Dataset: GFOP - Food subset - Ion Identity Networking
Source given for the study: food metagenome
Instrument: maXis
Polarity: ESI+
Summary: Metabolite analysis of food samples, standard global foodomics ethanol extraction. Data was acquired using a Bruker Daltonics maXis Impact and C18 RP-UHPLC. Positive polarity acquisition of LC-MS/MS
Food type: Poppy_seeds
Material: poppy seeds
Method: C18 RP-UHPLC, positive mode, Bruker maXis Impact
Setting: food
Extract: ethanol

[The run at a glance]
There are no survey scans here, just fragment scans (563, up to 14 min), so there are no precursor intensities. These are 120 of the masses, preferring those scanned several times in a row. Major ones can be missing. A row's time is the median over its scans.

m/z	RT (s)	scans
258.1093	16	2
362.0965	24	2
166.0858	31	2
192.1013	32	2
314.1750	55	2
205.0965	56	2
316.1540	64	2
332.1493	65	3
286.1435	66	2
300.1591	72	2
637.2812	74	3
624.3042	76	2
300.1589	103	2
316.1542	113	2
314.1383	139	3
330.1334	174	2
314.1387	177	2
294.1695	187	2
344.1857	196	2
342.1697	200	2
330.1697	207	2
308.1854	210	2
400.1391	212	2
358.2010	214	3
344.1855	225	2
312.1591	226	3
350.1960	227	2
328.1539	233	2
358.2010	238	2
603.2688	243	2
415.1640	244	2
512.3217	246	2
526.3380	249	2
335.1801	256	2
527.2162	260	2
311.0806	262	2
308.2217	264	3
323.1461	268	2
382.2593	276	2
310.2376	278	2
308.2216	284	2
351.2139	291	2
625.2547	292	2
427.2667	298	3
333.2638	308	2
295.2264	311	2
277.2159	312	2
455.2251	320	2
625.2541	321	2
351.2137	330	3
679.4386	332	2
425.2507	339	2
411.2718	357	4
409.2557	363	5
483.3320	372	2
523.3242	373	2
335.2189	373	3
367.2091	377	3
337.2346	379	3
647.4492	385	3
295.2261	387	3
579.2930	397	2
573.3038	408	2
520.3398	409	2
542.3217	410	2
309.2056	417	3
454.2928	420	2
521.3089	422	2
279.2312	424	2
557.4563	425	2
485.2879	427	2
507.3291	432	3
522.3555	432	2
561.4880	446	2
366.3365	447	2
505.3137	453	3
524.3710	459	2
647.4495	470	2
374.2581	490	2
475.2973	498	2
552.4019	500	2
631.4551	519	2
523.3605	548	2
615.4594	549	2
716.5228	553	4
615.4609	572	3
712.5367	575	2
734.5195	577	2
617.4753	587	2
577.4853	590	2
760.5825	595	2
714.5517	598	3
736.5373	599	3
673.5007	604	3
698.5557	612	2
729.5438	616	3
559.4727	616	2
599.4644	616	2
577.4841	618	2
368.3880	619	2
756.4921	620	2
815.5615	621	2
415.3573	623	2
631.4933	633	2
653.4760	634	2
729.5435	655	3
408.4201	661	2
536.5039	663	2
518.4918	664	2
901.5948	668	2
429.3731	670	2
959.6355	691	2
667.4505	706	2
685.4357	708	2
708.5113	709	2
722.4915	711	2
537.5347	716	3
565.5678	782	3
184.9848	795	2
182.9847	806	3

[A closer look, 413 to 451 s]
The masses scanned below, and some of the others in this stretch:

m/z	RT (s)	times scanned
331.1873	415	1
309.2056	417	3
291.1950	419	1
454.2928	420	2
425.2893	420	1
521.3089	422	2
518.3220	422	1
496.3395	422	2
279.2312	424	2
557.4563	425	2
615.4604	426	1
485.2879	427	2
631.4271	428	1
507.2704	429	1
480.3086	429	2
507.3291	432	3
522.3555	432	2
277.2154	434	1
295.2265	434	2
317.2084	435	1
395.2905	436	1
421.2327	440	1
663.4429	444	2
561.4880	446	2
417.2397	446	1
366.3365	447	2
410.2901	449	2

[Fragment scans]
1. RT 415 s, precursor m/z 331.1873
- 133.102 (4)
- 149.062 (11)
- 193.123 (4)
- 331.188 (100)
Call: Best ion formula, uncertain: C18H28NaO4+. This ion alone may not settle the call.

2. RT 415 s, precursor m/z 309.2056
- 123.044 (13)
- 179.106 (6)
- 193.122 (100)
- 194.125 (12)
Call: Ion C18H29O4+, likely [M+H]+ of C18H28O4; structure open. (p = 0.72).
Peak assignments:
  123.044 C7H7O2+
  179.106 C11H15O2+
  193.122 C12H17O2+

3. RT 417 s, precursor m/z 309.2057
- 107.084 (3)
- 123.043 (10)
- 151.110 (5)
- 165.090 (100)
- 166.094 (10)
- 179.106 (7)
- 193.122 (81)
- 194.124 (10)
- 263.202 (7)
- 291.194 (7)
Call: Composition C18H29O4+; not identified further. (p = 1.00).
Peak assignments:
  123.043 C7H7O2+
  165.090 C10H13O2+
  179.106 C11H15O2+
  193.122 C12H17O2+
  291.194 C18H27O3+ (H2O lost)

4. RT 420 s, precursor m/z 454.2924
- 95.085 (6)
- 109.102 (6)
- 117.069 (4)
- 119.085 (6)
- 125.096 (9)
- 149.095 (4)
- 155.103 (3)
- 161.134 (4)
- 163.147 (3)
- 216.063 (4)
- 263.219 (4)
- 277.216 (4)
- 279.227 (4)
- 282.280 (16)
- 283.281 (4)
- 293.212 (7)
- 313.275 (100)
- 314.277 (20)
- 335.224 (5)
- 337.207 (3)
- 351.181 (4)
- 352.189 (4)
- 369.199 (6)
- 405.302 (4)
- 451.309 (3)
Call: Fragments are those of a lysophosphatidylethanolamine. Mass fits LPE 16:0, C21H44NO7P, as [M+H]+.
Peak assignments:
  95.085 C7H11+
  109.102 C8H13+
  119.085 C9H11+
  125.096 C8H13O+
  313.275 C19H37O3+

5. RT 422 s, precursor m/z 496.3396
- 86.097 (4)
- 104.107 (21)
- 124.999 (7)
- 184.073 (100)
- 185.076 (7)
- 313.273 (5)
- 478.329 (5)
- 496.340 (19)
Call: [M+H]+ of LPC 16:0, C24H50NO7P (rule-based lipid annotation).
Peak assignments:
  86.097 C5H12N+
  104.107 C5H14NO+
  124.999 C2H6O4P+
  184.073 C5H15NO4P+
  313.273 C19H37O3+
  478.329 C24H49NO6P+ (H2O lost)
  496.340 C24H51NO7P+ precursor

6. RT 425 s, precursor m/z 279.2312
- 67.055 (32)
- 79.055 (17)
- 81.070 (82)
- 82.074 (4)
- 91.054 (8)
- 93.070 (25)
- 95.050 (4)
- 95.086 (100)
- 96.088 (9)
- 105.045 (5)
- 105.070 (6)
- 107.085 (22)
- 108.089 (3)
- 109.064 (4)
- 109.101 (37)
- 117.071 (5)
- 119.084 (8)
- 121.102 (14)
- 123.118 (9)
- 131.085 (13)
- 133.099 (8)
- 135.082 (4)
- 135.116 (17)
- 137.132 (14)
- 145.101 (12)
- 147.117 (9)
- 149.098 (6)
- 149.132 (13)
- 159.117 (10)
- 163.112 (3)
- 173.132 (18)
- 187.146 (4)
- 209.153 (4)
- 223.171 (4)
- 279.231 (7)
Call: Composition C18H31O2+; not identified further. (p = 1.00).
Peak assignments:
  81.070 C6H9+
  91.054 C7H7+
  93.070 C7H9+
  95.086 C7H11+
  105.070 C8H9+
  107.085 C8H11+
  109.064 C7H9O+
  109.101 C8H13+
  121.102 C9H13+
  131.085 C10H11+
  135.116 C10H15+
  137.132 C10H17+
  145.101 C11H13+
  147.117 C11H15+
  149.132 C11H17+
  279.231 C18H31O2+ precursor

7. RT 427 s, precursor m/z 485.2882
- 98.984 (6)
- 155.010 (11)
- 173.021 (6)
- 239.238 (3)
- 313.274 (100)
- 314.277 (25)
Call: C22H45O9P, seen as [M+H]+: LPG 16:0.
Peak assignments:
  155.010 C3H8O5P+
  173.021 C3H10O6P+
  313.274 C19H37O3+

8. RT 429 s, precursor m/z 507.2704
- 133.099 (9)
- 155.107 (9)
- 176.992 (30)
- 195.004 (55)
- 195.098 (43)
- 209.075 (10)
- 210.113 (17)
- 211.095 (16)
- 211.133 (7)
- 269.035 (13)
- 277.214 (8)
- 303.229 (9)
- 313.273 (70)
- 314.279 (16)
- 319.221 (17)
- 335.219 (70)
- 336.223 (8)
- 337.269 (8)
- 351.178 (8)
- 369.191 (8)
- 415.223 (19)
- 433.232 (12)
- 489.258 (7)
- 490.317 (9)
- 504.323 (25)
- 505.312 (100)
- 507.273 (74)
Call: Elutes with scan 7, and the two masses fit one molecule, C22H45O9P, as [M+H]+ there and [M+Na]+ here. That would make the ion C22H45NaO9P+.
Peak assignments:
  155.107 C9H15O2+
  176.992 C3H7NaO5P+
  195.004 C3H9NaO6P+
  195.098 C9H16NaO3+
  211.095 C11H15O4+
  211.133 C12H19O3+
  313.273 C19H37O3+
  337.269 C19H38NaO3+
  415.223 C21H36O6P+
  489.258 C22H43NaO8P+ (H2O lost)
  507.273 C22H45NaO9P+ precursor

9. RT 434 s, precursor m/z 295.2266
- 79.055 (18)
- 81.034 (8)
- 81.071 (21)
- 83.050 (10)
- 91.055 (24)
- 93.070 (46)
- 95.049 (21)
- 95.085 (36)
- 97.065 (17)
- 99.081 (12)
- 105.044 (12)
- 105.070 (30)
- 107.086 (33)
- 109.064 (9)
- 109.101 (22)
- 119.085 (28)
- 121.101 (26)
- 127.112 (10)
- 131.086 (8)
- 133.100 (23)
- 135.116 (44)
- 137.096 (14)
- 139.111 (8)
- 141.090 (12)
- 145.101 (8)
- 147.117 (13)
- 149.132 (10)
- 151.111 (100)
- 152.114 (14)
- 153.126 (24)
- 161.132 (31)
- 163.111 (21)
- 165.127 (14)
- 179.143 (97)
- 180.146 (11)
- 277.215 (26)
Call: Ion C18H31O3+, likely [M+H]+ of C18H30O3; structure open. (p = 0.82).
Peak assignments:
  79.055 C6H7+
  81.034 C5H5O+
  81.071 C6H9+
  83.050 C5H7O+
  91.055 C7H7+
  93.070 C7H9+
  95.049 C6H7O+
  95.085 C7H11+
  97.065 C6H9O+
  99.081 C6H11O+
  105.070 C8H9+
  107.086 C8H11+
  109.064 C7H9O+
  109.101 C8H13+
  119.085 C9H11+
  121.101 C9H13+
  127.112 C8H15O+
  131.086 C10H11+
  135.116 C10H15+
  137.096 C9H13O+
  139.111 C9H15O+
  141.090 C8H13O2+
  145.101 C11H13+
  147.117 C11H15+
  149.132 C11H17+
  151.111 C10H15O+
  153.126 C10H17O+
  161.132 C12H17+
  163.111 C11H15O+
  165.127 C11H17O+
  179.143 C12H19O+
  277.215 C18H29O2+ (H2O lost)

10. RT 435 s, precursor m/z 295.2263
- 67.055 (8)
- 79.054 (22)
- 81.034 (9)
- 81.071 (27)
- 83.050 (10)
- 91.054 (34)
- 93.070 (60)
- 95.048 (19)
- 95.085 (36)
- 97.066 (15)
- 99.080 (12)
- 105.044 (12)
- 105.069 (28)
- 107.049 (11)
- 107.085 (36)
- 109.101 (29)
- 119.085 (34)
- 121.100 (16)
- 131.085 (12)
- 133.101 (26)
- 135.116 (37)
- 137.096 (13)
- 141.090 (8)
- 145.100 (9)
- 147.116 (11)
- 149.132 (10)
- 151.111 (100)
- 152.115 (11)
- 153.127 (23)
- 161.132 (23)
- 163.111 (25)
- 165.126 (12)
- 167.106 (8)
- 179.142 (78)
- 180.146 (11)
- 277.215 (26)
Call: Ion C18H31O3+, likely [M+H]+ of C18H30O3; structure open. (p = 0.82).
Peak assignments:
  79.054 C6H7+
  81.034 C5H5O+
  83.050 C5H7O+
  91.054 C7H7+
  93.070 C7H9+
  95.048 C6H7O+
  95.085 C7H11+
  99.080 C6H11O+
  105.069 C8H9+
  107.049 C7H7O+
  107.085 C8H11+
  109.101 C8H13+
  119.085 C9H11+
  121.100 C9H13+
  131.085 C10H11+
  133.101 C10H13+
  135.116 C10H15+
  137.096 C9H13O+
  141.090 C8H13O2+
  145.100 C11H13+
  147.116 C11H15+
  149.132 C11H17+
  151.111 C10H15O+
  153.127 C10H17O+
  161.132 C12H17+
  163.111 C11H15O+
  165.126 C11H17O+
  167.106 C10H15O2+
  179.142 C12H19O+
  277.215 C18H29O2+ (H2O lost)

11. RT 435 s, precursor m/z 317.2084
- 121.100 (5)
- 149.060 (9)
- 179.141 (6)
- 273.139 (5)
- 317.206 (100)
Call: Elutes with scan 9, and the two masses fit one molecule, C18H30O3, as [M+H]+ there and [M+Na]+ here. That would make the ion C18H30NaO3+.
Peak assignments:
  121.100 C9H13+
  149.060 C9H9O2+
  179.141 C10H20NaO+
  317.206 C18H30NaO3+ precursor

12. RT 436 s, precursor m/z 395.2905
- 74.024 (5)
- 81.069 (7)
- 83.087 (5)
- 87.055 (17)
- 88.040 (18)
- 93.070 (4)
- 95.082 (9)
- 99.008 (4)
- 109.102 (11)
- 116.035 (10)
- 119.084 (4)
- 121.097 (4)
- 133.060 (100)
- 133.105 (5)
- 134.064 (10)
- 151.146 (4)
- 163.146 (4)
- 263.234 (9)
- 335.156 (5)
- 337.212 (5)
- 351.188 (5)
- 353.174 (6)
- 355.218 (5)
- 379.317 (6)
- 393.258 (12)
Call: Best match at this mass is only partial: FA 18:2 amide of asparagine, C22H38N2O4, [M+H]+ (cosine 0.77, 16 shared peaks). Tentative formulas, best first: C22H39N2O4+ 0.25. By mass alone: 116.035 C4H6NO3+, 109.102 C8H13+, 87.055 C3H7N2O+, 81.069 C6H9+, 74.024 C2H4NO2+.

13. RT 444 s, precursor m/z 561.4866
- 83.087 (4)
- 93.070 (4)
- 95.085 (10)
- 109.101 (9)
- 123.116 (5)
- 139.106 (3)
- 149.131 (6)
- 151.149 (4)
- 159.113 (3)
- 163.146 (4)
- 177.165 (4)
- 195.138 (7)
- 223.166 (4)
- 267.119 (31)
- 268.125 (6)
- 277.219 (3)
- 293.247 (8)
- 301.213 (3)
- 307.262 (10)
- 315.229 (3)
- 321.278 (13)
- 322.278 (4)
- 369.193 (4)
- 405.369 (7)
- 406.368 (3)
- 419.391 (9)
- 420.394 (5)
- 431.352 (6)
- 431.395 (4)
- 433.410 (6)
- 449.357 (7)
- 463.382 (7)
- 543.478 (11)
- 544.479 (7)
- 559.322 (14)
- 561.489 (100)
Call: Composition C36H65O4+; not identified further.

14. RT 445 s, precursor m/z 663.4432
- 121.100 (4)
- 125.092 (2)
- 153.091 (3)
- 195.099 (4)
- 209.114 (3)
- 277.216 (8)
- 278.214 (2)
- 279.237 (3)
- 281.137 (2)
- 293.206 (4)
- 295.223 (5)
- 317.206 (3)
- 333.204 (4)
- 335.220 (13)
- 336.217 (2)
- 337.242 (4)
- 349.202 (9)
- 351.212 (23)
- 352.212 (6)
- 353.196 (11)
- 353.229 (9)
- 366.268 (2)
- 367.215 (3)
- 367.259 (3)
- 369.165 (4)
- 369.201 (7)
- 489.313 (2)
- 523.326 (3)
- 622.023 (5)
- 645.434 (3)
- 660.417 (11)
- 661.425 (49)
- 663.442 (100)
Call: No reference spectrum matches. Formula: undetermined.

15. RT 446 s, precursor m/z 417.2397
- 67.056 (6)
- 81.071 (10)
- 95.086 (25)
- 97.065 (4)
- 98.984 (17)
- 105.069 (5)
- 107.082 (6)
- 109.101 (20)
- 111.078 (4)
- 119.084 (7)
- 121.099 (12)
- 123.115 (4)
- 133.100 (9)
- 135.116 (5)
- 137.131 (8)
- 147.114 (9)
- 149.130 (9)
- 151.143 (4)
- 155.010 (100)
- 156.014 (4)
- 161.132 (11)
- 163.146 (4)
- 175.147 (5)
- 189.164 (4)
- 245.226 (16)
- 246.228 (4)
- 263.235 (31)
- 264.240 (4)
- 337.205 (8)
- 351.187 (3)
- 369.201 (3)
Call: Best ion formula, uncertain: C21H38O6P+. (p = 0.64).
Chance of each structure for C21H37O6P [M+H]+:
  CPA(18:2(9Z,12Z)/0:0), CCCCCC=CCC=CCCCCCCCC(=O)OCC1COP(=O)(O)O1, p=0.43
  not listed, p=0.57
Peak assignments:
  95.086 C7H11+
  97.065 C6H9O+
  98.984 H4O4P+
  105.069 C8H9+
  109.101 C8H13+
  119.084 C9H11+
  133.100 C10H13+
  135.116 C10H15+
  155.010 C3H8O5P+
  161.132 C12H17+
  175.147 C13H19+
  245.226 C18H29+
  263.235 C18H31O+

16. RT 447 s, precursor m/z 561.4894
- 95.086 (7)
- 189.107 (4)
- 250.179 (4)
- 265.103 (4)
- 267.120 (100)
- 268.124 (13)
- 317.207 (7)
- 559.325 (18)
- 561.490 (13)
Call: Composition C36H65O4+; not identified further. A better scan would help confirm this. Much of the strong signal is not assigned to this ion.

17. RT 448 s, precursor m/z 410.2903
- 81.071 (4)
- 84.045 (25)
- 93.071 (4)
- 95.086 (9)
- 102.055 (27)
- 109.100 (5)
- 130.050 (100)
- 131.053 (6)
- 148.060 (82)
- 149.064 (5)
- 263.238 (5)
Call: Ion C23H40NO5+, likely [M+H]+ of C23H39NO5; structure open. (p = 0.98).
Peak assignments:
  84.045 C4H6NO+
  95.086 C7H11+
  102.055 C4H8NO2+
  130.050 C5H8NO3+
  148.060 C5H10NO4+
  263.238 C18H31O+

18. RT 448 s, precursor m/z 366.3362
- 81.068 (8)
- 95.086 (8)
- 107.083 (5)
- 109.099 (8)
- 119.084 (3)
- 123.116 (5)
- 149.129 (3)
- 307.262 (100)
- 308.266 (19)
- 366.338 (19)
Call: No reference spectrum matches. Tentative formulas, best first: C23H44NO2+ 0.60. If right, neutral C23H43NO2, [M+H]+. Under C23H44NO2+: assigned ions: 307.262 C20H35O2+, 123.116 C9H15+, 95.086 C7H11+. Mass differences fit C3H9N to 307.262.

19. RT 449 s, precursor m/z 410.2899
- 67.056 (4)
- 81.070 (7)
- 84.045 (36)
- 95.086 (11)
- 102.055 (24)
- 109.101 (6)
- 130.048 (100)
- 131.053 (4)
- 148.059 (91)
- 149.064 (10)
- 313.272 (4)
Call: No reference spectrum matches. Formula: undetermined. By mass alone: 109.101 C8H13+, 102.055 C4H8NO2+, 95.086 C7H11+, 84.045 C4H6NO+, 81.070 C6H9+. Possible markers: 84.045 (glutamate or glutamine fragment).

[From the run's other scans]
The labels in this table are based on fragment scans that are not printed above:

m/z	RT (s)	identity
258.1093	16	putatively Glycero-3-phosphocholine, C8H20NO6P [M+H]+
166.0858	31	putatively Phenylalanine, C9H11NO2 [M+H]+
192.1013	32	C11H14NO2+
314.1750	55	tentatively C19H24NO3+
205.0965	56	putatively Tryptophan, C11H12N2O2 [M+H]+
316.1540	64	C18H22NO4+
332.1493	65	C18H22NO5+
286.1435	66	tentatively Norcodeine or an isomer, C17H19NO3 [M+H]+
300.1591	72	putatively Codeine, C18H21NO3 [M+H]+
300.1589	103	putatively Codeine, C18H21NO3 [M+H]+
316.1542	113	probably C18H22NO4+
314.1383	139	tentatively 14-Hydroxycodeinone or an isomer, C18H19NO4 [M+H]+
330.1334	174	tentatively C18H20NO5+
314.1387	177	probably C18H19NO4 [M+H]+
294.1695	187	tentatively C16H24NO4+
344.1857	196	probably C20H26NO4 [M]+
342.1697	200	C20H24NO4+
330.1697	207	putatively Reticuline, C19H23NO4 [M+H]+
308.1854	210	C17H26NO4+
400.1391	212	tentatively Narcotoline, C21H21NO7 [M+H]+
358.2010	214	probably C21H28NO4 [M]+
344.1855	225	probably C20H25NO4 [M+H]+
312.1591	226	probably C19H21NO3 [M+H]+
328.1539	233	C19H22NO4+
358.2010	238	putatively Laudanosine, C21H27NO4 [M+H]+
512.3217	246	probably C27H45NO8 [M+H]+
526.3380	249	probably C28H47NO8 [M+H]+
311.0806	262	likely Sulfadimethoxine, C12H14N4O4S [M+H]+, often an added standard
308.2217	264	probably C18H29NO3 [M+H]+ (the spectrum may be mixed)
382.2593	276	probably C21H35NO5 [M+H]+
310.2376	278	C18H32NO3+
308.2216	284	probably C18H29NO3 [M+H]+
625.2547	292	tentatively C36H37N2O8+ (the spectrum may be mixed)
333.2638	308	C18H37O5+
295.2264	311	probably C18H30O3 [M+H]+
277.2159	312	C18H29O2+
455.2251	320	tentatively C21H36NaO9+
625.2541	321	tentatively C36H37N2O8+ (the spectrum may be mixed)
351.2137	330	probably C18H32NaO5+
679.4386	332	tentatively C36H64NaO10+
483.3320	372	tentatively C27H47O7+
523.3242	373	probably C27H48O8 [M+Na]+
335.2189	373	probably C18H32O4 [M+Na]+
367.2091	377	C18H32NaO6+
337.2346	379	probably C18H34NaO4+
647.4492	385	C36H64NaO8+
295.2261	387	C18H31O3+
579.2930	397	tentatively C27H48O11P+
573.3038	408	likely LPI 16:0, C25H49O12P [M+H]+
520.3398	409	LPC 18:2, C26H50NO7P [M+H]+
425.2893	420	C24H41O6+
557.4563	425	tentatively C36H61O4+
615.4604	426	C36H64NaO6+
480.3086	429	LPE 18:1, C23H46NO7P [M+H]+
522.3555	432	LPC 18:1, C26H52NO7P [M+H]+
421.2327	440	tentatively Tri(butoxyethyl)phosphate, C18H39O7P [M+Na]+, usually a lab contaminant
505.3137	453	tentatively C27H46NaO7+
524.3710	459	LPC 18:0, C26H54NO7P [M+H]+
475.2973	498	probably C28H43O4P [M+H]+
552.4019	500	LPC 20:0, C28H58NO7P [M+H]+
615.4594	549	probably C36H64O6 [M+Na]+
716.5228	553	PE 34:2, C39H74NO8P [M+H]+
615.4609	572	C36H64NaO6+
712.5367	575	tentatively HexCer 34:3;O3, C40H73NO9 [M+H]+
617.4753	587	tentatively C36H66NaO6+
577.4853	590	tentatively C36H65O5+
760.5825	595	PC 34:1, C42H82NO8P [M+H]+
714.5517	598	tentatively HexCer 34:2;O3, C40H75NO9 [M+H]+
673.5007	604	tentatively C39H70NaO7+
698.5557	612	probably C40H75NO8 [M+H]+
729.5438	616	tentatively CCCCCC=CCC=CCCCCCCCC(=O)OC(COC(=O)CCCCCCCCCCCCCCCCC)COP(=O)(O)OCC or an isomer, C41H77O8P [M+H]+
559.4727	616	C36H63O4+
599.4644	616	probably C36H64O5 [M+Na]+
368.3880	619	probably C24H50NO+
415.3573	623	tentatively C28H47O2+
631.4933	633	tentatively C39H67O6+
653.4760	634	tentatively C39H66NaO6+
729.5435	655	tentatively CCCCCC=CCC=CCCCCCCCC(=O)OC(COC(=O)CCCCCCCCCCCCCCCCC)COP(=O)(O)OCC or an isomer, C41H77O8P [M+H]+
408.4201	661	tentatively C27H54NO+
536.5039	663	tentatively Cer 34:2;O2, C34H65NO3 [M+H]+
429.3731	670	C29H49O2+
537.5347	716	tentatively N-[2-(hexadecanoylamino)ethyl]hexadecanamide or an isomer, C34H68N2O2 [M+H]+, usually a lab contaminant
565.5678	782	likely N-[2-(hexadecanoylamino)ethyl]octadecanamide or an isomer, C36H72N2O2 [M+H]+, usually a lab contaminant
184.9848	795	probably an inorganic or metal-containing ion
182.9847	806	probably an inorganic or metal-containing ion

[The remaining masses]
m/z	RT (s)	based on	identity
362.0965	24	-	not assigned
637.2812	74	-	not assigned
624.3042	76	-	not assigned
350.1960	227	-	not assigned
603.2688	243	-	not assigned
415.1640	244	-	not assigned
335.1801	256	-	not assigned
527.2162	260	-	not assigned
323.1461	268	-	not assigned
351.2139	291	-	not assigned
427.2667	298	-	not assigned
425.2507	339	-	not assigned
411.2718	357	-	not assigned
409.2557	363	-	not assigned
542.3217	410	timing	probably [M+Na]+ of the molecule that gives 520.3398 (LPC 18:2)
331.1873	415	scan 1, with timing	probably [M+Na]+ of the molecule that gives 309.2056 (C18H28O4)
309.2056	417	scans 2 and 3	probably C18H28O4 [M+H]+
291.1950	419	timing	probably [M+H-H2O]+ of the molecule that gives 309.2056 (C18H28O4)
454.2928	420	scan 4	LPE 16:0, C21H44NO7P [M+H]+
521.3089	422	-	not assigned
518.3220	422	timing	probably [M+Na]+ of the molecule that gives 496.3395 (LPC 16:0)
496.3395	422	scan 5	LPC 16:0, C24H50NO7P [M+H]+
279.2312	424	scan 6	C18H31O2+
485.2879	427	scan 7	putatively LPG 16:0, C22H45O9P [M+H]+
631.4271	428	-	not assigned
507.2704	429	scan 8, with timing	probably [M+Na]+ of the molecule that gives 485.2879 (putatively LPG 16:0)
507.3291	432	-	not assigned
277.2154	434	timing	probably [M+H-H2O]+ of the molecule that gives 295.2265 (C18H30O3)
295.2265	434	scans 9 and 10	probably C18H30O3 [M+H]+
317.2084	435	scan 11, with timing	probably [M+Na]+ of the molecule that gives 295.2265 (C18H30O3)
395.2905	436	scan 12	not assigned
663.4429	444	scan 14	not assigned
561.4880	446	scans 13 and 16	probably C36H65O4+
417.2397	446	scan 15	tentatively C21H38O6P+
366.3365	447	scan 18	not assigned
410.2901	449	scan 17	probably C23H39NO5 [M+H]+
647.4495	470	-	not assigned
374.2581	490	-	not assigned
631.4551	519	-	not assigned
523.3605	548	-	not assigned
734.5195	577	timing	probably [M+Na]+ of the molecule that gives 712.5367 (tentatively HexCer 34:3;O3)
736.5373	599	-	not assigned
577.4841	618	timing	probably [M+H]+ of the molecule that gives 599.4644 (C36H64O5)
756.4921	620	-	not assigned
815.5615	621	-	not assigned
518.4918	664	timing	probably [M+H-H2O]+ of the molecule that gives 536.5039 (tentatively Cer 34:2;O2)
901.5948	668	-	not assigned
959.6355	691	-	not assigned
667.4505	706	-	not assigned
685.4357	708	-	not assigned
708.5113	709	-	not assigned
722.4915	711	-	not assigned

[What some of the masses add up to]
- At 409 s, 2 masses probably come from one molecule, LPC 18:2 (C26H50NO7P): 520.3398 [M+H]+ and 542.3217 [M+Na]+.
- At 417 s, 3 masses probably come from one molecule, C18H28O4: 309.2056 [M+H]+, 331.1873 [M+Na]+ and 291.1950 [M+H-H2O]+.
- At 422 s, 2 masses probably come from one molecule, LPC 16:0 (C24H50NO7P): 496.3395 [M+H]+ and 518.3220 [M+Na]+.
- At 427 s, 2 masses probably come from one molecule, putatively LPG 16:0 (C22H45O9P): 485.2879 [M+H]+ and 507.2704 [M+Na]+.
- At 434 s, 3 masses probably come from one molecule, C18H30O3: 295.2265 [M+H]+, 317.2084 [M+Na]+ and 277.2154 [M+H-H2O]+.
- At 575 s, 2 masses probably come from one molecule, tentatively HexCer 34:3;O3 (C40H73NO9): 712.5367 [M+H]+ and 734.5195 [M+Na]+.
- At 616 s, 2 masses probably come from one molecule, C36H64O5: 599.4644 [M+Na]+ and 577.4841 [M+H]+.
- At 663 s, 2 masses probably come from one molecule, tentatively Cer 34:2;O2 (C34H65NO3): 536.5039 [M+H]+ and 518.4918 [M+H-H2O]+.